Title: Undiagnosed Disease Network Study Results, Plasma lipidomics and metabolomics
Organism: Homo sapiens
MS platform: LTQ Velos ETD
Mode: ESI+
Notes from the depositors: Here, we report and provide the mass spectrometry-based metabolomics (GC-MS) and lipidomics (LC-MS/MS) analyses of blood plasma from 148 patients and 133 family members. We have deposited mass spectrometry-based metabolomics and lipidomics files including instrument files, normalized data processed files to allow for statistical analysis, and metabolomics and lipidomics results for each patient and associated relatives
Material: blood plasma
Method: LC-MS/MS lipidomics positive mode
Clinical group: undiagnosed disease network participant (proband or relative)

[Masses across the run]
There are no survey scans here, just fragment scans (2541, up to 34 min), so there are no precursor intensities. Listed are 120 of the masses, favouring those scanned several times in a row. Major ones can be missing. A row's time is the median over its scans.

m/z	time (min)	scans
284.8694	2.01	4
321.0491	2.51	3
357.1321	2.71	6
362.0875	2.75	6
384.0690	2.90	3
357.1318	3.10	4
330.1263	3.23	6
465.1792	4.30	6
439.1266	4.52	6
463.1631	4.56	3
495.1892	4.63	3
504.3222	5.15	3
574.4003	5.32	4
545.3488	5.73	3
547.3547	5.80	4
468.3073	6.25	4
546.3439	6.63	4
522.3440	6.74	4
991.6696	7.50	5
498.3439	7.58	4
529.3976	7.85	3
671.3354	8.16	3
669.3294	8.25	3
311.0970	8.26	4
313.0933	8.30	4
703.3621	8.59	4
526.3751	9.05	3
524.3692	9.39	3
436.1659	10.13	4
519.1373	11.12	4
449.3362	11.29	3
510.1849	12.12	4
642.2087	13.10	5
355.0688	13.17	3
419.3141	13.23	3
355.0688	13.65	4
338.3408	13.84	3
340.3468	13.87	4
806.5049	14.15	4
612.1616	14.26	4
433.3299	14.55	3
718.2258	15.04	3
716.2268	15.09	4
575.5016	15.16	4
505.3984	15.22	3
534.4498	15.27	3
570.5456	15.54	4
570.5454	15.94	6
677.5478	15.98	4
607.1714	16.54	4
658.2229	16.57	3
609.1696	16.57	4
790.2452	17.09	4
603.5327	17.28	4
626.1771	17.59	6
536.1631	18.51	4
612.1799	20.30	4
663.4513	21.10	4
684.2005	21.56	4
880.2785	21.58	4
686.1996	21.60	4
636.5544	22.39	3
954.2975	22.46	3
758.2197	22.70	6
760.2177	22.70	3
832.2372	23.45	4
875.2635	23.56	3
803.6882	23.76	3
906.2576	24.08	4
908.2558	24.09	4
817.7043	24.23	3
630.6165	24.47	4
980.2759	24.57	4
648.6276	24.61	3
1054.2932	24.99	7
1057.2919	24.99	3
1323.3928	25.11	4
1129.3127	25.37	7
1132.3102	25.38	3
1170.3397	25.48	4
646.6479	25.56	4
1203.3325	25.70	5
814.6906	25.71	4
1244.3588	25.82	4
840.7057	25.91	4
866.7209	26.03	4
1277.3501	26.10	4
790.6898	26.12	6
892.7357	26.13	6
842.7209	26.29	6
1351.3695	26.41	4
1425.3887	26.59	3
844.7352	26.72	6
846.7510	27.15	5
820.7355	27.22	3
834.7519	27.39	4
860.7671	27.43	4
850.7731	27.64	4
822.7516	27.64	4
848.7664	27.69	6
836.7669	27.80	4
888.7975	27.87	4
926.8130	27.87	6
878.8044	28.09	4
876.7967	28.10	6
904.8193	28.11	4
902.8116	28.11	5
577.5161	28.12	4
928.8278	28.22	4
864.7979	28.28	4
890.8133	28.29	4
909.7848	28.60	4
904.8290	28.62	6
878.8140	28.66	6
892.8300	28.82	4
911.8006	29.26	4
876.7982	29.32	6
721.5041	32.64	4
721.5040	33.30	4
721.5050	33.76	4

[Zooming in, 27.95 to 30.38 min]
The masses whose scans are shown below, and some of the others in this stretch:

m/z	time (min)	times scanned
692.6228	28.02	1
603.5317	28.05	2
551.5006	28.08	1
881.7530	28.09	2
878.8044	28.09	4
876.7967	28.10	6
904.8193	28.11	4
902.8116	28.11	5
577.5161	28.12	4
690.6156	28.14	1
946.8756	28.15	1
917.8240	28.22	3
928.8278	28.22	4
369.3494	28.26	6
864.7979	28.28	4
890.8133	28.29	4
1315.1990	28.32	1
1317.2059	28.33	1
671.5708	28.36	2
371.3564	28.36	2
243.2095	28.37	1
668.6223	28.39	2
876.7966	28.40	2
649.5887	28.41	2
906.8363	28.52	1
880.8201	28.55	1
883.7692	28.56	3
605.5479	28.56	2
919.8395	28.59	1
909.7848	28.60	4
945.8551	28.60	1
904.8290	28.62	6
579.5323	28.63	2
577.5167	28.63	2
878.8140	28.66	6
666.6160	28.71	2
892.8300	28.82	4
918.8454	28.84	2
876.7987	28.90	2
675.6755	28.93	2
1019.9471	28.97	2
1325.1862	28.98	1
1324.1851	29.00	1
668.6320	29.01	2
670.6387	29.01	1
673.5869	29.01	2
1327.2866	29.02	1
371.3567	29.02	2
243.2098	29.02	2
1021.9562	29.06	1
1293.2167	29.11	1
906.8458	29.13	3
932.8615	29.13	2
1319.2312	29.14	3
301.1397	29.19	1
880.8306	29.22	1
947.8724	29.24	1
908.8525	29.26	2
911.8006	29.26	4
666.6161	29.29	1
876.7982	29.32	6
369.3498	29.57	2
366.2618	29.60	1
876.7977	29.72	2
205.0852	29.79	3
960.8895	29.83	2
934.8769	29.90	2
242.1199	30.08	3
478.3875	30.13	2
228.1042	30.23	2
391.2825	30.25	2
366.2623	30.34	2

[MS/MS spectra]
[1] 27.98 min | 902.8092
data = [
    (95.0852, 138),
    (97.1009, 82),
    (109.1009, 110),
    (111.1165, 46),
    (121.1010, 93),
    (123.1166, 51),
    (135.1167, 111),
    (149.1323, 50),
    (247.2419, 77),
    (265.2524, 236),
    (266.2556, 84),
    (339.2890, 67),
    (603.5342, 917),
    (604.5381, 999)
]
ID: Ion formula probably C57H108NO6+. (p = 0.79).
Peaks: m/z 95.0852 C7H11+; m/z 97.1009 C7H13+; m/z 109.1009 C8H13+; m/z 111.1165 C8H15+; m/z 121.1010 C9H13+; m/z 123.1166 C9H15+; m/z 135.1167 C10H15+; m/z 149.1323 C11H17+; m/z 247.2419 C18H31+; m/z 265.2524 C18H33O+; m/z 339.2890 C21H39O3+; m/z 603.5342 C39H71O4+

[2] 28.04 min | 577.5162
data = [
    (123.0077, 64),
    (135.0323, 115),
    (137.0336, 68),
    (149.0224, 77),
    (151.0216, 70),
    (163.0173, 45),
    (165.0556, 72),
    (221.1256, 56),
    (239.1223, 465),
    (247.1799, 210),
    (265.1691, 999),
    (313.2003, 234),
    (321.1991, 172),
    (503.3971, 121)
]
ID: Composition C37H69O4+; not identified further. A better scan would help confirm this. Some main peaks are unassigned, so the spectrum may be mixed.

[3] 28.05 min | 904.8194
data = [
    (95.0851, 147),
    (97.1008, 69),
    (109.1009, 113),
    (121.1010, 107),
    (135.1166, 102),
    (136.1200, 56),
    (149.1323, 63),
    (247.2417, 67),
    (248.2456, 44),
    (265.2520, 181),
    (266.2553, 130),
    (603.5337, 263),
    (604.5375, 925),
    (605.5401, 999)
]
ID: Composition C57H108NO6+; not identified further. What was isolated is the M+2 isotope of that ion.

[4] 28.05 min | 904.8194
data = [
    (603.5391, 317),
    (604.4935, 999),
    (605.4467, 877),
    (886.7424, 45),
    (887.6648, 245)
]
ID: Ion formula probably C57H108NO6+. What was isolated is the M+2 isotope of that ion.

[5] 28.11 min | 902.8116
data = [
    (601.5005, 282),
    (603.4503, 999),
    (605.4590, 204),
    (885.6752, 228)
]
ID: Composition C57H108NO6+; not identified further. A better scan would help confirm this. Some main peaks are unassigned, so the spectrum may be mixed.

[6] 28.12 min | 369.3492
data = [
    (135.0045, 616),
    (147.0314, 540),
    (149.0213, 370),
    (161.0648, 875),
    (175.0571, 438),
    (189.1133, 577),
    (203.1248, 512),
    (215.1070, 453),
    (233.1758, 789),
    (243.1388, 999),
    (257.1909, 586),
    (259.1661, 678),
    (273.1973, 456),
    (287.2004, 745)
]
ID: Composition C27H45+; not identified further. A better scan would help confirm this. Some main peaks are unassigned, so the spectrum may be mixed.

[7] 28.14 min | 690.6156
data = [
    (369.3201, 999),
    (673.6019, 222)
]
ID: Ion formula probably C47H80NO2+. A better scan would help confirm this. Some main peaks are unassigned, so the spectrum may be mixed.

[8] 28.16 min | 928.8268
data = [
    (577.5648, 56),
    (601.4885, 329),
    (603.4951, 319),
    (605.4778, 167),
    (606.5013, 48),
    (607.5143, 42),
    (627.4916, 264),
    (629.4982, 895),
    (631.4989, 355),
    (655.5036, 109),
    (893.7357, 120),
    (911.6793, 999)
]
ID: Composition C59H110NO6+; not identified further. A better scan would help confirm this.

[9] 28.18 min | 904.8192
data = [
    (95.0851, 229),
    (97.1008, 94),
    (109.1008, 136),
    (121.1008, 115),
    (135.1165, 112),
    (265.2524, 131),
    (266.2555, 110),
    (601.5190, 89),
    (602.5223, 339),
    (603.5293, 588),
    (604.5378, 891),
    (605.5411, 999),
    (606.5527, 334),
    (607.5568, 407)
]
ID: Composition C57H108NO6+; not identified further. What was isolated is the M+2 isotope of that ion.

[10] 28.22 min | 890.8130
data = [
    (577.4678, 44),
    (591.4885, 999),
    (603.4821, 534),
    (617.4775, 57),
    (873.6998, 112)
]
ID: Composition C56H108NO6+; not identified further. A better scan would help confirm this.

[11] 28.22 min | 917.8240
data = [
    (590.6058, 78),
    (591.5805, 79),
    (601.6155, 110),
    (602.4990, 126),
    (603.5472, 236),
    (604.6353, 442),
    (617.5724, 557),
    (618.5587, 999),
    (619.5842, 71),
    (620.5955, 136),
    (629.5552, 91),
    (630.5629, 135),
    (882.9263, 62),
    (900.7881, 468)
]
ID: Ion formula probably C57H109N2O6+. This ion alone may not settle the call. (p = 0.89).
Peaks: m/z 591.5805 C38H75N2O2+; m/z 602.4990 C37H66N2O4+•; m/z 618.5587 C40H74O4+•; m/z 620.5955 C40H78NO3+

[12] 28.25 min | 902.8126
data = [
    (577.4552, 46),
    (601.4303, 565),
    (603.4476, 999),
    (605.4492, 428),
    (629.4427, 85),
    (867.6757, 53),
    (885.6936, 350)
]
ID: Composition C57H108NO6+; not identified further. A better scan would help confirm this. Some main peaks are unassigned, so the spectrum may be mixed.

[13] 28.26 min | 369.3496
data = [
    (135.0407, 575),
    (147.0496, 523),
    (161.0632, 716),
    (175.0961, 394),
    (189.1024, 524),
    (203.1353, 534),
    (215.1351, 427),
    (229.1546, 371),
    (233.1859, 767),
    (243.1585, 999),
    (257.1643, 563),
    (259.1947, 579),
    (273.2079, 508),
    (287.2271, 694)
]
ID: Composition C27H45+; not identified further. A better scan would help confirm this. Some main peaks are unassigned, so the spectrum may be mixed.

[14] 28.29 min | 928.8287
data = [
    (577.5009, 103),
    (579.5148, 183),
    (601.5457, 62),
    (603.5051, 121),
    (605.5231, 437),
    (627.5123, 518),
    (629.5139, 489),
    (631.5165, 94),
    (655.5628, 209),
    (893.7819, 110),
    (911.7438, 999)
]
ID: Ion formula probably C59H110NO6+. A better scan would help confirm this. Some main peaks are unassigned, so the spectrum may be mixed.

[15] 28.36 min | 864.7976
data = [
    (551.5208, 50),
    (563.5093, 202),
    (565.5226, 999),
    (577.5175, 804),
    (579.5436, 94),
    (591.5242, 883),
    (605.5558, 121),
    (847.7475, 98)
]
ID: Composition C54H106NO6+; not identified further. A better scan would help confirm this.

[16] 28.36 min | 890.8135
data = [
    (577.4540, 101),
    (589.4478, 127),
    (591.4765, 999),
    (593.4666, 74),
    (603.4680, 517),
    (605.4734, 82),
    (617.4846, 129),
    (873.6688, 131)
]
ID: Composition C56H108NO6+; not identified further. A better scan would help confirm this. Some main peaks are unassigned, so the spectrum may be mixed.

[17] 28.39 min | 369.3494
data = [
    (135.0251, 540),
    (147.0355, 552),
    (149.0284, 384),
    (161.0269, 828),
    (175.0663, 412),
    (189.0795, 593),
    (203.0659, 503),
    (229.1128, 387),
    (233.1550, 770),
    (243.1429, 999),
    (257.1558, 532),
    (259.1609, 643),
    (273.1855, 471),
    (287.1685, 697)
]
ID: Composition C27H45+; not identified further. A better scan would help confirm this. Some main peaks are unassigned, so the spectrum may be mixed.

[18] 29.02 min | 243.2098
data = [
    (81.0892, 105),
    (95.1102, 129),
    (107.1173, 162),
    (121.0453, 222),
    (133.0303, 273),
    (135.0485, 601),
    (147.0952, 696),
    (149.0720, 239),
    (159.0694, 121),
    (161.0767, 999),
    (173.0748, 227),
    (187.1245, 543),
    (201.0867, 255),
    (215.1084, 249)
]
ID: Composition C18H27+; not identified further. A better scan would help confirm this. Some main peaks are unassigned, so the spectrum may be mixed.

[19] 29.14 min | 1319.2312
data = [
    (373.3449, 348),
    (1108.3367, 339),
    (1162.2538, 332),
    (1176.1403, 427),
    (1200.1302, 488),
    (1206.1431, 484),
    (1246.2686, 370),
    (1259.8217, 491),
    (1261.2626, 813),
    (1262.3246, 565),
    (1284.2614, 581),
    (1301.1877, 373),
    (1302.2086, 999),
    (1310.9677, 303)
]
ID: Ion formula probably C90H160NO4+. This ion alone may not settle the call.

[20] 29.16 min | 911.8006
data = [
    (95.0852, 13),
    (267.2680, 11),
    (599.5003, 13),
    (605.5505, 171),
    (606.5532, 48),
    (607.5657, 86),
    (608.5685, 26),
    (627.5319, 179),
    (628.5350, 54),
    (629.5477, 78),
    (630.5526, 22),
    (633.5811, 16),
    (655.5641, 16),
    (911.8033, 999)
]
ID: Likely formula C57H108O6 ([M+Na]+, ion C57H108NaO6+). (p = 0.87). Class: Glycerolipids.
Peaks: m/z 95.0852 C7H11+; m/z 267.2680 C18H35O+; m/z 599.5003 C37H68NaO4+; m/z 605.5505 C39H73O4+; m/z 607.5657 C39H75O4+; m/z 627.5319 C39H72NaO4+; m/z 633.5811 C41H77O4+; m/z 655.5641 C41H76NaO4+; m/z 911.8033 C57H108NaO6+ precursor

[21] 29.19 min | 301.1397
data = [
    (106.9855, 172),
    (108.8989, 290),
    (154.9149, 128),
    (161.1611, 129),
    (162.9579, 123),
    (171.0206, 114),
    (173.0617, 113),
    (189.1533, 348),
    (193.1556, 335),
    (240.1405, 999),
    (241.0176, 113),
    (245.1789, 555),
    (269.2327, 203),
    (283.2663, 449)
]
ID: Ion formula probably C16H22NaO4+. A better scan would help confirm this.

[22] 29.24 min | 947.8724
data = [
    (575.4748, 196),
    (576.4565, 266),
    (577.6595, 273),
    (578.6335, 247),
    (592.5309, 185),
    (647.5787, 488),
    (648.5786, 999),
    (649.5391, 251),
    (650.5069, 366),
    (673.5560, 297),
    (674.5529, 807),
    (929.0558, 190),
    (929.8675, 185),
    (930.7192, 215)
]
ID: Ion formula probably C59H115N2O6+. A better scan would help confirm this.

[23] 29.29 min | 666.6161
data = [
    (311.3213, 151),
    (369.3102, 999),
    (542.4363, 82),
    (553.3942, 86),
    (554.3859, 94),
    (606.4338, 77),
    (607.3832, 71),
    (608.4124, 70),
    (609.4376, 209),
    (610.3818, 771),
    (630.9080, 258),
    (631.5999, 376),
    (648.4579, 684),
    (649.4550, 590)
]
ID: Ion formula probably C45H80NO2+. A better scan would help confirm this. Some main peaks are unassigned, so the spectrum may be mixed.

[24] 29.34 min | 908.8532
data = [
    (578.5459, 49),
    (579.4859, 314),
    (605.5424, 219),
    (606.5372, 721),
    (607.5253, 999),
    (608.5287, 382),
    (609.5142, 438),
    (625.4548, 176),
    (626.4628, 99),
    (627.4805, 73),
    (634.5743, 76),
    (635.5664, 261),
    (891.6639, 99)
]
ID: Ion formula probably C57H112NO6+. What was isolated is the M+2 isotope of that ion.

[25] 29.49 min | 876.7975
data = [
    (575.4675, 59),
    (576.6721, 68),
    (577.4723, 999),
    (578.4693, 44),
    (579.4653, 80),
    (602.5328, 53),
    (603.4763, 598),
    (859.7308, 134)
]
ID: Ion formula probably C55H106NO6+. A better scan would help confirm this.

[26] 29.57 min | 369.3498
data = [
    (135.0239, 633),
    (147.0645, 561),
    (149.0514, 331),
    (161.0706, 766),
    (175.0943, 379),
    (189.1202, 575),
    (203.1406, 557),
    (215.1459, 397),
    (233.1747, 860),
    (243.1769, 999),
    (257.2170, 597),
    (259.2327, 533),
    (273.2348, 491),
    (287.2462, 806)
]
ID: Composition C27H45+; not identified further. A better scan would help confirm this. Some main peaks are unassigned, so the spectrum may be mixed.

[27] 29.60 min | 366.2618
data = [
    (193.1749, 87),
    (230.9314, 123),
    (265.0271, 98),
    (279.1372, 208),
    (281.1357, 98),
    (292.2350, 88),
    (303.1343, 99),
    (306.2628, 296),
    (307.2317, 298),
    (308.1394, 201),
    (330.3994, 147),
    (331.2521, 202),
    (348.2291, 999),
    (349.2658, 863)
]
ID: Ion formula probably C21H36NO4+. A better scan would help confirm this.

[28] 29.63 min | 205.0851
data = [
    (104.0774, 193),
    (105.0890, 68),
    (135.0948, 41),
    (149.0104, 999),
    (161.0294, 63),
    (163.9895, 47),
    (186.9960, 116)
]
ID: Composition C12H13O3+; not identified further. A better scan would help confirm this. Some main peaks are unassigned, so the spectrum may be mixed.

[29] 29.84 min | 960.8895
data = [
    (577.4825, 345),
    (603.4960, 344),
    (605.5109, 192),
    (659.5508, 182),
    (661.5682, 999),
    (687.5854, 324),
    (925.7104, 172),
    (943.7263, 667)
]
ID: Composition C61H118NO6+; not identified further. A better scan would help confirm this. Some main peaks are unassigned, so the spectrum may be mixed.

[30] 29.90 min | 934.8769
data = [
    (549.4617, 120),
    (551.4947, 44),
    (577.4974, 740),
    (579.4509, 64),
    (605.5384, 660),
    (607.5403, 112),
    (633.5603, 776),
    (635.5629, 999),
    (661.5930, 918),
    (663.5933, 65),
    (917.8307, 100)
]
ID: Ion formula probably C59H116NO6+. Some main peaks are unassigned, so the spectrum may be mixed.

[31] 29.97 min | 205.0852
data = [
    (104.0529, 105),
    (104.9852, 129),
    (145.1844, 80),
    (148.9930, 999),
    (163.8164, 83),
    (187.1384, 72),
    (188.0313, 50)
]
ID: Ion formula probably C12H13O3+. A better scan would help confirm this. Some main peaks are unassigned, so the spectrum may be mixed.

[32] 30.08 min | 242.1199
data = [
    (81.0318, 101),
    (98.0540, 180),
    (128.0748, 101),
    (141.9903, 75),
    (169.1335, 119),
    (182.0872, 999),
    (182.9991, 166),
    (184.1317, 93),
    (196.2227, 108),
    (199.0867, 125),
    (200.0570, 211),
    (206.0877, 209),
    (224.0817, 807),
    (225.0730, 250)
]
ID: Ion formula probably C12H20NO2S+. A better scan would help confirm this. Some main peaks are unassigned, so the spectrum may be mixed.

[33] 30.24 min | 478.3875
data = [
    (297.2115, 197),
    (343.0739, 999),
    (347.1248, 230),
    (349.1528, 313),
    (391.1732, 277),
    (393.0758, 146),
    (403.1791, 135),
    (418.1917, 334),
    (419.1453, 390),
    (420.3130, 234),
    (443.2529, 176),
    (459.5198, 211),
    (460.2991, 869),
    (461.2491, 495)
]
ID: Ion formula probably C29H52NO4+. Some main peaks are unassigned, so the spectrum may be mixed.

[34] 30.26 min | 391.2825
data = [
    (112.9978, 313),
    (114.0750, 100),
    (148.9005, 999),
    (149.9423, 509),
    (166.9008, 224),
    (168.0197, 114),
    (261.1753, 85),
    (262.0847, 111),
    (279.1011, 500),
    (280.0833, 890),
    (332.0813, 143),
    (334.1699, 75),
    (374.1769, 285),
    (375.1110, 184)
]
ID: Composition C24H39O4+; not identified further. A better scan would help confirm this. Some main peaks are unassigned, so the spectrum may be mixed.

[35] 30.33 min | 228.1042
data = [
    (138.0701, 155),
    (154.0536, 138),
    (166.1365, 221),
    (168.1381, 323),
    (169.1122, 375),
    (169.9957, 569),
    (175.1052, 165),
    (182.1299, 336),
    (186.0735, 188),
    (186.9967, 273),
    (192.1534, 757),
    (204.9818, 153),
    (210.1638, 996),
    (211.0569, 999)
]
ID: Small ions: 168.1381 C10H18NO+.

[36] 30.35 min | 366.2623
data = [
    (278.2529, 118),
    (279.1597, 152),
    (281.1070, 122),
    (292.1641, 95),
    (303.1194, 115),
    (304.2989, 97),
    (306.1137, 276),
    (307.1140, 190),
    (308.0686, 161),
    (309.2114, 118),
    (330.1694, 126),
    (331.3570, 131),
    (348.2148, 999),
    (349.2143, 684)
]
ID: Ion formula probably C21H36NO4+. Some main peaks are unassigned, so the spectrum may be mixed.

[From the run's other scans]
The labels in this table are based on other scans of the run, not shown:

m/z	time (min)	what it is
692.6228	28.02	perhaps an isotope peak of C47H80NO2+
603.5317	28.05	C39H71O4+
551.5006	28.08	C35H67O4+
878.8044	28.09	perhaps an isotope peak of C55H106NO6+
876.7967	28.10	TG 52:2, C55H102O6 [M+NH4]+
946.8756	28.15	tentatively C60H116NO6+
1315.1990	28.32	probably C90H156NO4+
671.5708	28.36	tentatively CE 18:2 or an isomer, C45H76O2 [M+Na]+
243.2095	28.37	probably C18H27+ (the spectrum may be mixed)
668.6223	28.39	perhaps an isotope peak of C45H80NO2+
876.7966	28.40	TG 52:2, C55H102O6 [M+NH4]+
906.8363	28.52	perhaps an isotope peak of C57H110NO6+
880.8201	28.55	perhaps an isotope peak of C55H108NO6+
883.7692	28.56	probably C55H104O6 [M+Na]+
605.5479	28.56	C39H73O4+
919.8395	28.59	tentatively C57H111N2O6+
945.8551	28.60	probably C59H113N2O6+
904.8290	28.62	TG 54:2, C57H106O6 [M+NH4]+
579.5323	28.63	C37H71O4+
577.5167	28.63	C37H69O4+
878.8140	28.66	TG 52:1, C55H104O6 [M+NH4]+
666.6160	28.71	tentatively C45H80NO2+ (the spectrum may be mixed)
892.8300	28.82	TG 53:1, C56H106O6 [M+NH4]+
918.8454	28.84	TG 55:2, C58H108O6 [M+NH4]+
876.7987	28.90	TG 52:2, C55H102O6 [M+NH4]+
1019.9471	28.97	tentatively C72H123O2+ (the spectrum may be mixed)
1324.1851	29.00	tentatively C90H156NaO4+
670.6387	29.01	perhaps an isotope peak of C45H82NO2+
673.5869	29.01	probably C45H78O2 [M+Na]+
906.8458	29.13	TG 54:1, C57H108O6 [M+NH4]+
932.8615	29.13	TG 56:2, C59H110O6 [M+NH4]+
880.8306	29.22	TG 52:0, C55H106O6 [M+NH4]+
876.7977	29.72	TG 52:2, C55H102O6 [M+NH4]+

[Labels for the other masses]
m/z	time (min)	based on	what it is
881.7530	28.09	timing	probably [M+Na]+ of the molecule that gives 876.7967 (TG 52:2)
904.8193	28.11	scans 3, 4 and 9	perhaps an isotope peak of C57H108NO6+
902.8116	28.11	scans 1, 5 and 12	tentatively C57H108NO6+
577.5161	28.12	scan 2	probably C37H69O4+ (the spectrum may be mixed)
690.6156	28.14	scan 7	tentatively C47H80NO2+ (the spectrum may be mixed)
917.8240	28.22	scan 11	tentatively C57H109N2O6+
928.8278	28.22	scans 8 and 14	probably C59H110NO6+
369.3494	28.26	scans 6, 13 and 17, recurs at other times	probably C27H45+ (the spectrum may be mixed) (perhaps background, or a peak's tail)
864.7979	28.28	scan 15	probably C54H106NO6+
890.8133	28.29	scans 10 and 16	probably C56H108NO6+
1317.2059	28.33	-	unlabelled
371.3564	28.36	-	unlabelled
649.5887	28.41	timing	probably [M+H]+ of the molecule that gives 671.5708 (tentatively CE 18:2 or an isomer)
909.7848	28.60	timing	probably [M+Na]+ of the molecule that gives 904.8290 (TG 54:2)
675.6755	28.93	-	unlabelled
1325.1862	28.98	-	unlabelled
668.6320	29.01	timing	probably [M+NH4]+ of the molecule that gives 673.5869 (C45H78O2)
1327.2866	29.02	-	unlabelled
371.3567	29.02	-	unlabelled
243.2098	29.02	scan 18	probably C18H27+ (the spectrum may be mixed)
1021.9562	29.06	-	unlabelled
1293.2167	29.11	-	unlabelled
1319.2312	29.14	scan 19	tentatively C90H160NO4+
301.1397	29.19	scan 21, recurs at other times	tentatively C16H22NaO4+ (perhaps background, or a peak's tail)
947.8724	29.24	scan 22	tentatively C59H115N2O6+
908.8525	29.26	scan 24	perhaps an isotope peak of C57H112NO6+
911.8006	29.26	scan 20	probably C57H108O6 [M+Na]+
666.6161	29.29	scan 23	tentatively C45H80NO2+ (the spectrum may be mixed)
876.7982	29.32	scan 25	tentatively C55H106NO6+
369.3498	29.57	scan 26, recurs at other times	probably C27H45+ (the spectrum may be mixed) (perhaps background, or a peak's tail)
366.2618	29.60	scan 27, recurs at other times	tentatively C21H36NO4+ (perhaps background, or a peak's tail)
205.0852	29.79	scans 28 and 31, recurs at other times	probably C12H13O3+ (the spectrum may be mixed) (perhaps background, or a peak's tail)
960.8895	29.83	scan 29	probably C61H118NO6+ (the spectrum may be mixed)
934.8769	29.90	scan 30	tentatively C59H116NO6+ (the spectrum may be mixed)
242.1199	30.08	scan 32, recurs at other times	tentatively C12H20NO2S+ (the spectrum may be mixed) (perhaps background, or a peak's tail)
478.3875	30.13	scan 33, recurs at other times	tentatively C29H52NO4+ (the spectrum may be mixed) (perhaps background, or a peak's tail)
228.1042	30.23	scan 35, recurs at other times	unlabelled (perhaps background, or a peak's tail)
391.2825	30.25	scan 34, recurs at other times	probably C24H39O4+ (the spectrum may be mixed) (perhaps background, or a peak's tail)
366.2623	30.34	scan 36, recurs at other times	tentatively C21H36NO4+ (the spectrum may be mixed) (perhaps background, or a peak's tail)

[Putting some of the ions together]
- At 28.10 min, 2 masses probably come from one molecule, TG 52:2 (C55H102O6): 876.7967 [M+NH4]+ and 881.7530 [M+Na]+.
- At 28.36 min, 2 masses probably come from one molecule, tentatively CE 18:2 or an isomer (C45H76O2): 671.5708 [M+Na]+ and 649.5887 [M+H]+.
- At 28.62 min, 2 masses probably come from one molecule, TG 54:2 (C57H106O6): 904.8290 [M+NH4]+ and 909.7848 [M+Na]+.
- At 29.01 min, 2 masses probably come from one molecule, C45H78O2: 673.5869 [M+Na]+ and 668.6320 [M+NH4]+.